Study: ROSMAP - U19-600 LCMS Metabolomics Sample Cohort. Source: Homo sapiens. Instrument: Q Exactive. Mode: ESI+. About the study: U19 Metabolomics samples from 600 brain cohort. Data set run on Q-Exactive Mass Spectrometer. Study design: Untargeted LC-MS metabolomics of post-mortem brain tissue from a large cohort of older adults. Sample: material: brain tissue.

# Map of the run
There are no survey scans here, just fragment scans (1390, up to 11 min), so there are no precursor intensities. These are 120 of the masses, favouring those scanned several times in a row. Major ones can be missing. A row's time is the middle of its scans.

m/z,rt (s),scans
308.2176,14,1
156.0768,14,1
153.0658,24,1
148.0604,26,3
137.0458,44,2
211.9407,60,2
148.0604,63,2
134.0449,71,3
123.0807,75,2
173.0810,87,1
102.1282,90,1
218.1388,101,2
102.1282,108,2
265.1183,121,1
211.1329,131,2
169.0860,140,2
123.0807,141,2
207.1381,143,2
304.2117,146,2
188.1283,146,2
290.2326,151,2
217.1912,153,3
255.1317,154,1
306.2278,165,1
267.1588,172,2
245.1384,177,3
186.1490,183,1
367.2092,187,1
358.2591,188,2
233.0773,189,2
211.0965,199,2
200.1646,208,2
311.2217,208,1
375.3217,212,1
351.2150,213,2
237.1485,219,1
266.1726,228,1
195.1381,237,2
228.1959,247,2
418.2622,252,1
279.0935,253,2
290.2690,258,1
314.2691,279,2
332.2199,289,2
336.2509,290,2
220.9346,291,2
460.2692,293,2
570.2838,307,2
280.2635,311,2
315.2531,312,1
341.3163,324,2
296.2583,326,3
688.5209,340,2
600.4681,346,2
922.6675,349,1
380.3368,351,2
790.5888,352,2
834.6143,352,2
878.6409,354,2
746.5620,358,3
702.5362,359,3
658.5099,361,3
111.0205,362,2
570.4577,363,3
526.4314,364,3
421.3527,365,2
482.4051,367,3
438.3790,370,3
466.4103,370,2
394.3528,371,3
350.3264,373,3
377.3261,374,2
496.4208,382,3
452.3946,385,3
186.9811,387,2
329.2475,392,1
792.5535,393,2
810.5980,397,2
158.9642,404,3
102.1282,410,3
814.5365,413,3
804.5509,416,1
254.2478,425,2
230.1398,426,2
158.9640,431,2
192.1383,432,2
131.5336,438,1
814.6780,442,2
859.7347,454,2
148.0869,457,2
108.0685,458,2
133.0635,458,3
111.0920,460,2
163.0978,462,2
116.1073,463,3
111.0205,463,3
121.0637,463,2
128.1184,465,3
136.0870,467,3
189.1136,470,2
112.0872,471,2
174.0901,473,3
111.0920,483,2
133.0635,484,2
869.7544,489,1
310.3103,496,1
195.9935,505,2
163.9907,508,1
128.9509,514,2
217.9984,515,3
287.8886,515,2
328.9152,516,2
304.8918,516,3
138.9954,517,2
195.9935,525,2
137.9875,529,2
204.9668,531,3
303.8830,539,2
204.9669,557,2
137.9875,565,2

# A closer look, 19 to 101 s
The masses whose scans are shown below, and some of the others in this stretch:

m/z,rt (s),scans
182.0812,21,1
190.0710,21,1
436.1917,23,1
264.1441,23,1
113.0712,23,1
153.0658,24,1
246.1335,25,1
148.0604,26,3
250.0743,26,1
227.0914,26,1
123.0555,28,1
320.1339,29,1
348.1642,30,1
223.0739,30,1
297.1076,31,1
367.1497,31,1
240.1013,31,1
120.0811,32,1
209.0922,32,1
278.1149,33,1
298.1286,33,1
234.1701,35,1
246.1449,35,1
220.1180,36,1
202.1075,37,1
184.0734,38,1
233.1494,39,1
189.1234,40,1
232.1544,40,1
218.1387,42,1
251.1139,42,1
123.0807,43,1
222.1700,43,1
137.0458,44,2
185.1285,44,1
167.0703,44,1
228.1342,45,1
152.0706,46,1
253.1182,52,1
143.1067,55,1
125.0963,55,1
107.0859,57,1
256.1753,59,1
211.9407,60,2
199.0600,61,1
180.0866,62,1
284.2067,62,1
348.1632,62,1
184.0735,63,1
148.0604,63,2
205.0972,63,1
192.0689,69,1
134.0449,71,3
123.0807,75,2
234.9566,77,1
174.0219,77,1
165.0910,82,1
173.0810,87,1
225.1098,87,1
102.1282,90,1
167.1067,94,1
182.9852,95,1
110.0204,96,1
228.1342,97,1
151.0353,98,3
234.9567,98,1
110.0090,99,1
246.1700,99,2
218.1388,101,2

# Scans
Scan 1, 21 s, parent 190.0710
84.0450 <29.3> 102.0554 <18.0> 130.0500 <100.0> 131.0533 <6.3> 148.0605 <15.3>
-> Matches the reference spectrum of N-acetyl-dl-glutamic acid. Formula C7H11NO5, ion [M+H]+, structure CC(O)=NC(CCC(=O)O)C(=O)O. (Organic acids and derivatives / Carboxylic acids and derivatives).
Assigned peaks: 148.0605 = C5H10NO4+; 130.0500 = C5H8NO3+ (*CC(N=C(C)O)C(=O)O); 102.0554 = C4H8NO2+; 84.0450 = C4H6NO+

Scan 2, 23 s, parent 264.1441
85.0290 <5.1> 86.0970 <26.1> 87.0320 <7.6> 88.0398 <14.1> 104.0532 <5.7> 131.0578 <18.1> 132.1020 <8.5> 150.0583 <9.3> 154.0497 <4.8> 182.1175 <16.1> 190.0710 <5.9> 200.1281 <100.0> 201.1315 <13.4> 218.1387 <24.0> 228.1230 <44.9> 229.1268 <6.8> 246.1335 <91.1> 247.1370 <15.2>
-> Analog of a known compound (CC(C)CC(NC(C=O)C(O)C(O)C(O)CO)C(=O)O); mass difference -30.0106, -CH2O. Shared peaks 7, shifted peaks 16. So [M+H]+ of C11H21NO6. The scaffold is a hypothesis.
Assigned peaks: 246.1335 = C11H20NO5+; 228.1230 = C11H18NO4+; 218.1387 = C10H20NO4+; 200.1281 = C10H18NO3+; 190.0710 = C7H12NO5+; 182.1175 = C10H16NO2+; 132.1020 = C6H14NO2+; 88.0398 = C3H6NO2+; 86.0970 = C5H12N+; 85.0290 = C4H5O2+

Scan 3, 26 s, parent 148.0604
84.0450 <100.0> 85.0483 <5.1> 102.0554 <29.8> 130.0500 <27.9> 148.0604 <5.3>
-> Putatively glutamic acid (C5H9NO4, [M+H]+): NC(CCC(=O)O)C(=O)O.
Assigned peaks: 148.0604 = precursor; 130.0500 = C5H8NO3+; 102.0554 = C4H8NO2+; 84.0450 = C4H6NO+

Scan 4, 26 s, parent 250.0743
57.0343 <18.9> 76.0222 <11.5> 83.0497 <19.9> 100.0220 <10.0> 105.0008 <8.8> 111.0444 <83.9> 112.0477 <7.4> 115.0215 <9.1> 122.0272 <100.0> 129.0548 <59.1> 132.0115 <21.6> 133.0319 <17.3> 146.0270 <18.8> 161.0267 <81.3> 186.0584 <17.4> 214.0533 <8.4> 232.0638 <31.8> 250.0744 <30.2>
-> Likely formula C9H15NO5S ([M+H]+, ion C9H16NO5S+). Likely class: Carboxylic acids and derivatives.
Structure candidates for C9H15NO5S [M+H]+, most likely first: CCC(=O)CC(SCC(N)C(=O)O)C(=O)O (in silico): 0.12; not listed: 0.88
Assigned peaks: 250.0744 = precursor; 232.0638 = C9H14NO4S+; 214.0533 = C9H12NO3S+; 186.0584 = C8H12NO2S+; 161.0267 = C6H9O3S+; 146.0270 = C5H8NO2S+; 133.0319 = C5H9O2S+; 132.0115 = C4H6NO2S+; 129.0548 = C6H9O3+; 122.0272 = C3H8NO2S+; 115.0215 = C5H7OS+; 111.0444 = C6H7O2+; 105.0008 = C3H5O2S+; 100.0220 = C4H6NS+; 83.0497 = C5H7O+; 76.0222 = C2H6NS+; 57.0343 = C3H5O+

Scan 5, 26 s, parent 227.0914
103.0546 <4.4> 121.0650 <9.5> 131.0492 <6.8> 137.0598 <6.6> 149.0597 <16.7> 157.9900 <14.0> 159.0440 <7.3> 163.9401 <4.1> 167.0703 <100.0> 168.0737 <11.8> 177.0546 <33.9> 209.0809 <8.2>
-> Likely formula C11H14O5 ([M+H]+, ion C11H15O5+).
Assigned peaks: 209.0809 = C11H13O4+; 177.0546 = C10H9O3+; 167.0703 = C9H11O3+; 159.0440 = C10H7O2+; 149.0597 = C9H9O2+; 137.0598 = C8H9O2+; 131.0492 = C9H7O+; 121.0650 = C8H9O+; 103.0546 = C8H7+

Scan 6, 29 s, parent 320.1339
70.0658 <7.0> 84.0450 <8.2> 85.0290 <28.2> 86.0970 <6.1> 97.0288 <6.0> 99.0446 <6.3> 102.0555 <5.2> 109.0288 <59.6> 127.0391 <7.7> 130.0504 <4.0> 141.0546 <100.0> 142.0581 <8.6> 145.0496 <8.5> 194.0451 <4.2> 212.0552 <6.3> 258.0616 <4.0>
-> Ion formula C13H22NO8+; adduct and structure open. Likely class: Organooxygen compounds.
Assigned peaks: 258.0616 = C10H12NO7+; 145.0496 = C6H9O4+; 141.0546 = C7H9O3+; 127.0391 = C6H7O3+; 109.0288 = C6H5O2+; 99.0446 = C5H7O2+; 97.0288 = C5H5O2+; 85.0290 = C4H5O2+

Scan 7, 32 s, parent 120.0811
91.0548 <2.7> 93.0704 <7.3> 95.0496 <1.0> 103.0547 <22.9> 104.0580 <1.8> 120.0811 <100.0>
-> Ion formula C8H10N+; adduct and structure open.
Assigned peaks: 120.0811 = precursor; 103.0547 = C8H7+; 93.0704 = C7H9+; 91.0548 = C7H7+

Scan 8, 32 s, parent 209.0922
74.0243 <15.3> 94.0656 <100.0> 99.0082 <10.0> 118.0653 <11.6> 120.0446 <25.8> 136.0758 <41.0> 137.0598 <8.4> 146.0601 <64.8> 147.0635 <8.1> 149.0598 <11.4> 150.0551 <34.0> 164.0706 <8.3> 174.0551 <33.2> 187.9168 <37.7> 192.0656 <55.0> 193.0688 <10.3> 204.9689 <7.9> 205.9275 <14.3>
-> Formula C10H12N2O3, ion [M+H]+. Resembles Kynurenine (Nc1ccccc1C(=O)CC(N)C(=O)O) but not peak for peak; possibly an isomer. Compound class: Organic oxygen compounds / Organooxygen compounds.
Assigned peaks: 192.0656 = C10H10NO3+; 174.0551 = C10H8NO2+; 164.0706 = C9H10NO2+; 150.0551 = C8H8NO2+; 146.0601 = C9H8NO+; 136.0758 = C8H10NO+; 120.0446 = C7H6NO+; 118.0653 = C8H8N+; 99.0082 = C4H3O3+; 94.0656 = C6H8N+; 74.0243 = C2H4NO2+

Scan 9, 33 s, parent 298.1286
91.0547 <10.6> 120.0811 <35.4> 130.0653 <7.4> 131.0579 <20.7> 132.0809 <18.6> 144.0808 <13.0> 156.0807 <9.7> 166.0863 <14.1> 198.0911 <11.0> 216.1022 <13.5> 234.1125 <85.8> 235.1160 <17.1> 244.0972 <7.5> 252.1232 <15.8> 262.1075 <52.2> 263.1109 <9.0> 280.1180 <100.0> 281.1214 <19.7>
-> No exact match. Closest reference: a known compound, O=CC(NC(Cc1ccccc1)C(=O)O)C(O)C(O)C(O)CO ([M+H]+ 328.1391), shifted by -30.0106 (-CH2O). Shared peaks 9, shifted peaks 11. Formula C14H19NO6, [M+H]+. Treat the relationship as a lead only.
Assigned peaks: 280.1180 = C14H18NO5+; 262.1075 = C14H16NO4+; 252.1232 = C13H18NO4+; 244.0972 = C14H14NO3+; 234.1125 = C13H16NO3+; 216.1022 = C13H14NO2+; 198.0911 = C13H12NO+; 166.0863 = C9H12NO2+; 156.0807 = C11H10N+; 144.0808 = C10H10N+; 132.0809 = C9H10N+; 130.0653 = C9H8N+; 120.0811 = C8H10N+; 91.0547 = C7H7+

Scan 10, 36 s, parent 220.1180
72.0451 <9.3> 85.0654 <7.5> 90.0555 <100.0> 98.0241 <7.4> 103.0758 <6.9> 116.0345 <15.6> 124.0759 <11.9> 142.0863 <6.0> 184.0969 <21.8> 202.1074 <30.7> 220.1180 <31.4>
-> [M+H]+ of pantothenic acid (C9H17NO5); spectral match. CC(C)(CO)C(O)C(=O)NCCC(=O)O.
Assigned peaks: 220.1180 = precursor; 202.1074 = C9H16NO4+; 184.0969 = C9H14NO3+; 142.0863 = C7H12NO2+; 124.0759 = C7H10NO+; 116.0345 = C4H6NO3+ (*C(=O)NCCC(=O)O); 103.0758 = C5H11O2+ (*C(O)C(C)(C)CO); 98.0241 = C4H4NO2+; 90.0555 = C3H8NO2+; 85.0654 = C5H9O+; 72.0451 = C3H6NO+

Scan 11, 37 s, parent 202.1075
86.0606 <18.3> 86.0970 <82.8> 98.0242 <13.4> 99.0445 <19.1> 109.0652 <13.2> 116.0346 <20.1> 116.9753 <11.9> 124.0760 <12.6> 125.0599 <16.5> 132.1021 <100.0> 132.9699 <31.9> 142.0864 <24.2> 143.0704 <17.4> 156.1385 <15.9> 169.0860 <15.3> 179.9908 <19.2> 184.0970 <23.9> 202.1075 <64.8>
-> Ion formula C9H16NO4+; adduct and structure open.
Structure candidates for C9H17NO5 [M+H-H2O]+, most likely first: pantothenic acid, CC(C)(CO)C(O)C(=O)NCCC(=O)O: 0.10; not listed: 0.90
Assigned peaks: 202.1075 = precursor; 184.0970 = C9H14NO3+; 143.0704 = C7H11O3+; 142.0864 = C7H12NO2+; 132.1021 = C6H14NO2+; 125.0599 = C7H9O2+; 124.0760 = C7H10NO+; 116.0346 = C4H6NO3+; 109.0652 = C7H9O+; 99.0445 = C5H7O2+; 98.0242 = C4H4NO2+; 86.0970 = C5H12N+; 86.0606 = C4H8NO+

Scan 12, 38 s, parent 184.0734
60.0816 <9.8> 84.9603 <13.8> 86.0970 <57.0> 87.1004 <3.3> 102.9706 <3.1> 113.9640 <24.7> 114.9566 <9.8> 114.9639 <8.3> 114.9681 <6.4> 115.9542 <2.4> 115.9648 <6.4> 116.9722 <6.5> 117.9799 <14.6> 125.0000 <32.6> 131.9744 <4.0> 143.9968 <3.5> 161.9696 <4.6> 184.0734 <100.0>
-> Ion formula C5H15NO4P+; adduct and structure open.
Assigned peaks: 184.0734 = precursor; 125.0000 = C2H6O4P+; 86.0970 = C5H12N+; 60.0816 = C3H10N+

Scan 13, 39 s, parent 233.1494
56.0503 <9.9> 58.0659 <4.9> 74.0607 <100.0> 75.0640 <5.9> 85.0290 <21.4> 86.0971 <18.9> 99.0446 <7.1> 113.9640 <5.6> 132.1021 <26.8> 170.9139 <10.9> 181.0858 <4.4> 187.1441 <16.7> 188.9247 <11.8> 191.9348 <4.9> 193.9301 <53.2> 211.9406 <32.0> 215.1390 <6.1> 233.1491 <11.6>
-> Likely formula C10H20N2O4 ([M+H]+, ion C10H21N2O4+).
Structure candidates for C10H20N2O4 [M+H]+, most likely first: Threonylleucine, CC(C)CC(NC(=O)C(N)C(C)O)C(=O)O: 0.18; Thr-Ile, CCC(C)C(NC(=O)C(N)C(C)O)C(=O)O: 0.05; not listed: 0.77
Assigned peaks: 233.1491 = precursor; 215.1390 = C10H19N2O3+; 187.1441 = C9H19N2O2+; 132.1021 = C6H14NO2+; 99.0446 = C5H7O2+; 86.0971 = C5H12N+; 85.0290 = C4H5O2+; 74.0607 = C3H8NO+; 58.0659 = C3H8N+; 56.0503 = C3H6N+

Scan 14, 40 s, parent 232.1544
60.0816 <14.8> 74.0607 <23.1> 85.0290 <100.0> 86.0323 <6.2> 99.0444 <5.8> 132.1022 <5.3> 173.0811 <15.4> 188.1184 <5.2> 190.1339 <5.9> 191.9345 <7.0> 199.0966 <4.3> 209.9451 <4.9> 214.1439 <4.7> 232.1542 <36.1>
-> Fragments are those of a acylcarnitine. Mass fits CAR 4:0, C11H21NO4, as [M+H]+.
Assigned peaks: 232.1542 = precursor; 214.1439 = C11H20NO3+; 173.0811 = C8H13O4+; 132.1022 = C6H14NO2+; 99.0444 = C5H7O2+; 85.0290 = C4H5O2+; 74.0607 = C3H8NO+; 60.0816 = C3H10N+

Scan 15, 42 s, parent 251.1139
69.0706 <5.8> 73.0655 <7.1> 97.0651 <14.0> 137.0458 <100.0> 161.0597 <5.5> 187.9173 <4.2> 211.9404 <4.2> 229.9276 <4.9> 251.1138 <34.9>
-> Likely formula C11H14N4O3 ([M+H]+, ion C11H15N4O3+).
Structure candidates for C11H14N4O3 [M+H]+, most likely first: O=C(O)CCCCCn1cnc2c(=O)[nH]cnc21 (in silico): 0.18; Aristeromycin M, CC1CC(n2cnc3c(=O)[nH]cnc32)C(O)C1O: 0.06; not listed: 0.76
Assigned peaks: 251.1138 = precursor; 137.0458 = C5H5N4O+; 97.0651 = C6H9O+; 73.0655 = C4H9O+; 69.0706 = C5H9+

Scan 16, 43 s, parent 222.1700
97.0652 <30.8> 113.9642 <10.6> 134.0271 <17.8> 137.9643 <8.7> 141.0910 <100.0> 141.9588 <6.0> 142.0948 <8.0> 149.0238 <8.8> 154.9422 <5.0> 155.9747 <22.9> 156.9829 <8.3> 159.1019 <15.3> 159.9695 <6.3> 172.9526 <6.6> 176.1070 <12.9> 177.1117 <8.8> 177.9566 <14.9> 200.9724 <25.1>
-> Likely formula C10H20O4 ([M+NH4]+, ion C10H24NO4+).
Assigned peaks: 177.1117 = C8H17O4+; 159.1019 = C8H15O3+; 141.0910 = C8H13O2+; 97.0652 = C6H9O+

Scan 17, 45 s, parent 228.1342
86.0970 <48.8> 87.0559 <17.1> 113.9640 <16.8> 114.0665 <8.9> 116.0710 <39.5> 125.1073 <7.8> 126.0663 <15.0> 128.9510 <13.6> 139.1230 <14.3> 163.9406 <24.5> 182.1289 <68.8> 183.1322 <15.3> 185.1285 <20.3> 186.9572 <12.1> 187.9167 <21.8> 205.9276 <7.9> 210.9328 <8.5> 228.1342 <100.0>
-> Likely formula C10H17N3O3 ([M+H]+, ion C10H18N3O3+).
Assigned peaks: 228.1342 = precursor; 185.1285 = C9H17N2O2+; 182.1289 = C9H16N3O+; 139.1230 = C8H15N2+; 126.0663 = C5H8N3O+; 125.1073 = C7H13N2+; 116.0710 = C5H10NO2+; 114.0665 = C4H8N3O+; 87.0559 = C3H7N2O+; 86.0970 = C5H12N+

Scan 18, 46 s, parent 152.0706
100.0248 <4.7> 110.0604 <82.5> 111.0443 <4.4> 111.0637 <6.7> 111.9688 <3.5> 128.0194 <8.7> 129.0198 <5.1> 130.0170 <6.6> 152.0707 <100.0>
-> Acetaminophen, CC(=O)Nc1ccc(O)cc1; C8H9NO2, [M+H]+. No standard was run. Likely class: Phenols.
Structure candidates for C8H9NO2 [M+H]+, most likely first: Acetaminophen, CC(=O)Nc1ccc(O)cc1: 0.95; not listed: 0.05
Assigned peaks: 152.0707 = precursor; 111.0443 = C6H7O2+; 110.0604 = C6H8NO+

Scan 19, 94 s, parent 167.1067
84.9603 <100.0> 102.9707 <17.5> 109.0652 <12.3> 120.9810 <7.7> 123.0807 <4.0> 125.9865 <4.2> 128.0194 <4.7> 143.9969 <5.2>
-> Likely formula C10H14O2 ([M+H]+, ion C10H15O2+). Much of the strong signal is not assigned to this ion.

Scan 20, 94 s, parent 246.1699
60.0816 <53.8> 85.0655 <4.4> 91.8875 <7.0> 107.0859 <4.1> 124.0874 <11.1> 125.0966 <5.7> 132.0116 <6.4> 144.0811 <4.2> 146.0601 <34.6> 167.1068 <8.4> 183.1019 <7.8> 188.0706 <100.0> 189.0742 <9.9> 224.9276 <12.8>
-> Ion formula C12H24NO4+; adduct and structure open. This scan alone may not settle the call. Much of the strong signal is not assigned to this ion.

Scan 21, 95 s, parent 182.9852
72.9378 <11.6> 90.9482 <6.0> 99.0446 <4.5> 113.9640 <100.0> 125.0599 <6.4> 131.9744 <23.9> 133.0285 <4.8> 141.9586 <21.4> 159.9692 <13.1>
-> Reads as inorganic or metal-containing ion.

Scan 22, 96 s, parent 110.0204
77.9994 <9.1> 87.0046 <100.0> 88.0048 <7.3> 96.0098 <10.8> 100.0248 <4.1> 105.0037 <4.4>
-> Reads as inorganic or metal-containing ion. This scan alone may not settle the call.

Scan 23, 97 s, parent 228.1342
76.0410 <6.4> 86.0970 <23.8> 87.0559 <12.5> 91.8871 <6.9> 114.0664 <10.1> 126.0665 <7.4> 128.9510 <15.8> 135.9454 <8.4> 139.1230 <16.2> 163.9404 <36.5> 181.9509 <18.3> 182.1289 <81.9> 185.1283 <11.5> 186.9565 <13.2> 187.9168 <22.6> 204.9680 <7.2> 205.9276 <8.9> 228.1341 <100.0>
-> Likely formula C10H17N3O3 ([M+H]+, ion C10H18N3O3+). Likely class: Carboxylic acids and derivatives.
Assigned peaks: 228.1341 = precursor; 185.1283 = C9H17N2O2+; 182.1289 = C9H16N3O+; 139.1230 = C8H15N2+; 126.0665 = C5H8N3O+; 114.0664 = C4H8N3O+; 87.0559 = C3H7N2O+; 86.0970 = C5H12N+

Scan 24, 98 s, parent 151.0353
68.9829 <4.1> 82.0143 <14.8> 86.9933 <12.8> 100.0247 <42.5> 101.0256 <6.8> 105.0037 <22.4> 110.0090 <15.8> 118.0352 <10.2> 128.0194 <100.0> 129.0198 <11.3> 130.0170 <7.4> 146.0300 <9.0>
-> Probably not a sample metabolite as such: magnesium adduct ion, MgC5H7N2O2+.

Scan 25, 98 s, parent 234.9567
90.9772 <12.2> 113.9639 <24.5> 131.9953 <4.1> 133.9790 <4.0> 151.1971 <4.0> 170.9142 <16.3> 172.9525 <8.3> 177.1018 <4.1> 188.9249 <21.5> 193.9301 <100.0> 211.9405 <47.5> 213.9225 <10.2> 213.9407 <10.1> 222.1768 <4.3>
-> Reads as inorganic or metal-containing ion.

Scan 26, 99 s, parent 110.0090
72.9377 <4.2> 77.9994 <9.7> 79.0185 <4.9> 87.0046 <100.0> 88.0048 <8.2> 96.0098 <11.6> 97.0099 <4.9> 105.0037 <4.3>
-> Probably not a sample metabolite as such: magnesium adduct ion, MgC3H4NO2+.

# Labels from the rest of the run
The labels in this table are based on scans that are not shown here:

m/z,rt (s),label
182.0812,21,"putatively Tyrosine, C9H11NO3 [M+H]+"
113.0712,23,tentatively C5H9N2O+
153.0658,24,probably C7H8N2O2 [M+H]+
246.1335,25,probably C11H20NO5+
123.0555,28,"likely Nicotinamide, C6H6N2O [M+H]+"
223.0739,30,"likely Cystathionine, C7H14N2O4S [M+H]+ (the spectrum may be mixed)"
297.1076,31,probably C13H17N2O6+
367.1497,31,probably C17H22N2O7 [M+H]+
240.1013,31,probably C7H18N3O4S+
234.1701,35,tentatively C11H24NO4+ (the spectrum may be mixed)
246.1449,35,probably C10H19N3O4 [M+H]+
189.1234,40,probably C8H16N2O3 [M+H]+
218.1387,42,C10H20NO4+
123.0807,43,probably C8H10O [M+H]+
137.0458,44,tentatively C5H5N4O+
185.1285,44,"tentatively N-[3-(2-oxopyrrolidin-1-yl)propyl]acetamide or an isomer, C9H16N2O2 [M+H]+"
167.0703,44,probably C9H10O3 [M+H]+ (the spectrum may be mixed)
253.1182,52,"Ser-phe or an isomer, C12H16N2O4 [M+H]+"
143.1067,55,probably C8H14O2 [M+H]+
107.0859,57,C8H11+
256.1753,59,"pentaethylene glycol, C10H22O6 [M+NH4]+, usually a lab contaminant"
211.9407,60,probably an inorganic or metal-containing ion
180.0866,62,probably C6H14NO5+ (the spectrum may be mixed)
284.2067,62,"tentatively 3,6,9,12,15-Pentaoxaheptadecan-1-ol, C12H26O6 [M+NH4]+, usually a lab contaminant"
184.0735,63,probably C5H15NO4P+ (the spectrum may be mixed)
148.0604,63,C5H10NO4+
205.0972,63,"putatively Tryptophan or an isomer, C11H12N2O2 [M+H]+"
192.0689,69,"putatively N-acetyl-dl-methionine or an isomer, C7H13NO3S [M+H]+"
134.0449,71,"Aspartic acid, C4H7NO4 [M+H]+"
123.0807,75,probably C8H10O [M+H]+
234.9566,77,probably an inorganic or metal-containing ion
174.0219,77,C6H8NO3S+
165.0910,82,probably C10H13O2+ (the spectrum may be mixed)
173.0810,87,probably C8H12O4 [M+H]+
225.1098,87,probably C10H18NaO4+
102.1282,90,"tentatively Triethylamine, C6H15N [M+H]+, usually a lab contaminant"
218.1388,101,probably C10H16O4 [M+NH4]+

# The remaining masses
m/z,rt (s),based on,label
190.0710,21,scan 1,"putatively N-acetyl-dl-glutamic acid, C7H11NO5 [M+H]+"
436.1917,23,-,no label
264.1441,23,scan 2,probably C11H21NO6 [M+H]+
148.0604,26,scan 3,"putatively glutamic acid, C5H9NO4 [M+H]+"
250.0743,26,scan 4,probably C9H15NO5S [M+H]+
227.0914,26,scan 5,probably C11H14O5 [M+H]+
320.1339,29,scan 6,C13H22NO8+
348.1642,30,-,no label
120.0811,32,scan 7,C8H10N+
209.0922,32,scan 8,"tentatively Kynurenine or an isomer, C10H12N2O3 [M+H]+"
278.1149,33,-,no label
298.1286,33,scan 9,probably C14H19NO6 [M+H]+
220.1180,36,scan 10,"putatively pantothenic acid, C9H17NO5 [M+H]+"
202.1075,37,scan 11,C9H16NO4+
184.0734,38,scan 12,C5H15NO4P+
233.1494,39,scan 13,probably C10H20N2O4 [M+H]+
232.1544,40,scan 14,"CAR 4:0, C11H21NO4 [M+H]+"
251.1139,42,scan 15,probably C11H14N4O3 [M+H]+
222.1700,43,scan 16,probably C10H20O4 [M+NH4]+
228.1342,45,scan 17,probably C10H17N3O3 [M+H]+
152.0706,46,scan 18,"Acetaminophen, C8H9NO2 [M+H]+"
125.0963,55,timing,probably [M+H-H2O]+ of the molecule that gives 143.1067 (C8H14O2)
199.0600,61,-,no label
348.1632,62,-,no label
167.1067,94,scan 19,probably C10H14O2 [M+H]+ (the spectrum may be mixed)
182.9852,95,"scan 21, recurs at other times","probably an inorganic or metal-containing ion (perhaps background, or a peak's tail)"
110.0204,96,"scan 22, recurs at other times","probably an inorganic or metal-containing ion (perhaps background, or a peak's tail)"
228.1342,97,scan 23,probably C10H17N3O3 [M+H]+
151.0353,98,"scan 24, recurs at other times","probably a magnesium adduct ion (perhaps background, or a peak's tail)"
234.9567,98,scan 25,probably an inorganic or metal-containing ion
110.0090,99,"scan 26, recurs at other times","probably a magnesium adduct ion (perhaps background, or a peak's tail)"
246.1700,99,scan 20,probably C12H24NO4+ (the spectrum may be mixed)

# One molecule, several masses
- At 55 s, 2 masses probably come from one molecule, C8H14O2: 143.1067 [M+H]+ and 125.0963 [M+H-H2O]+.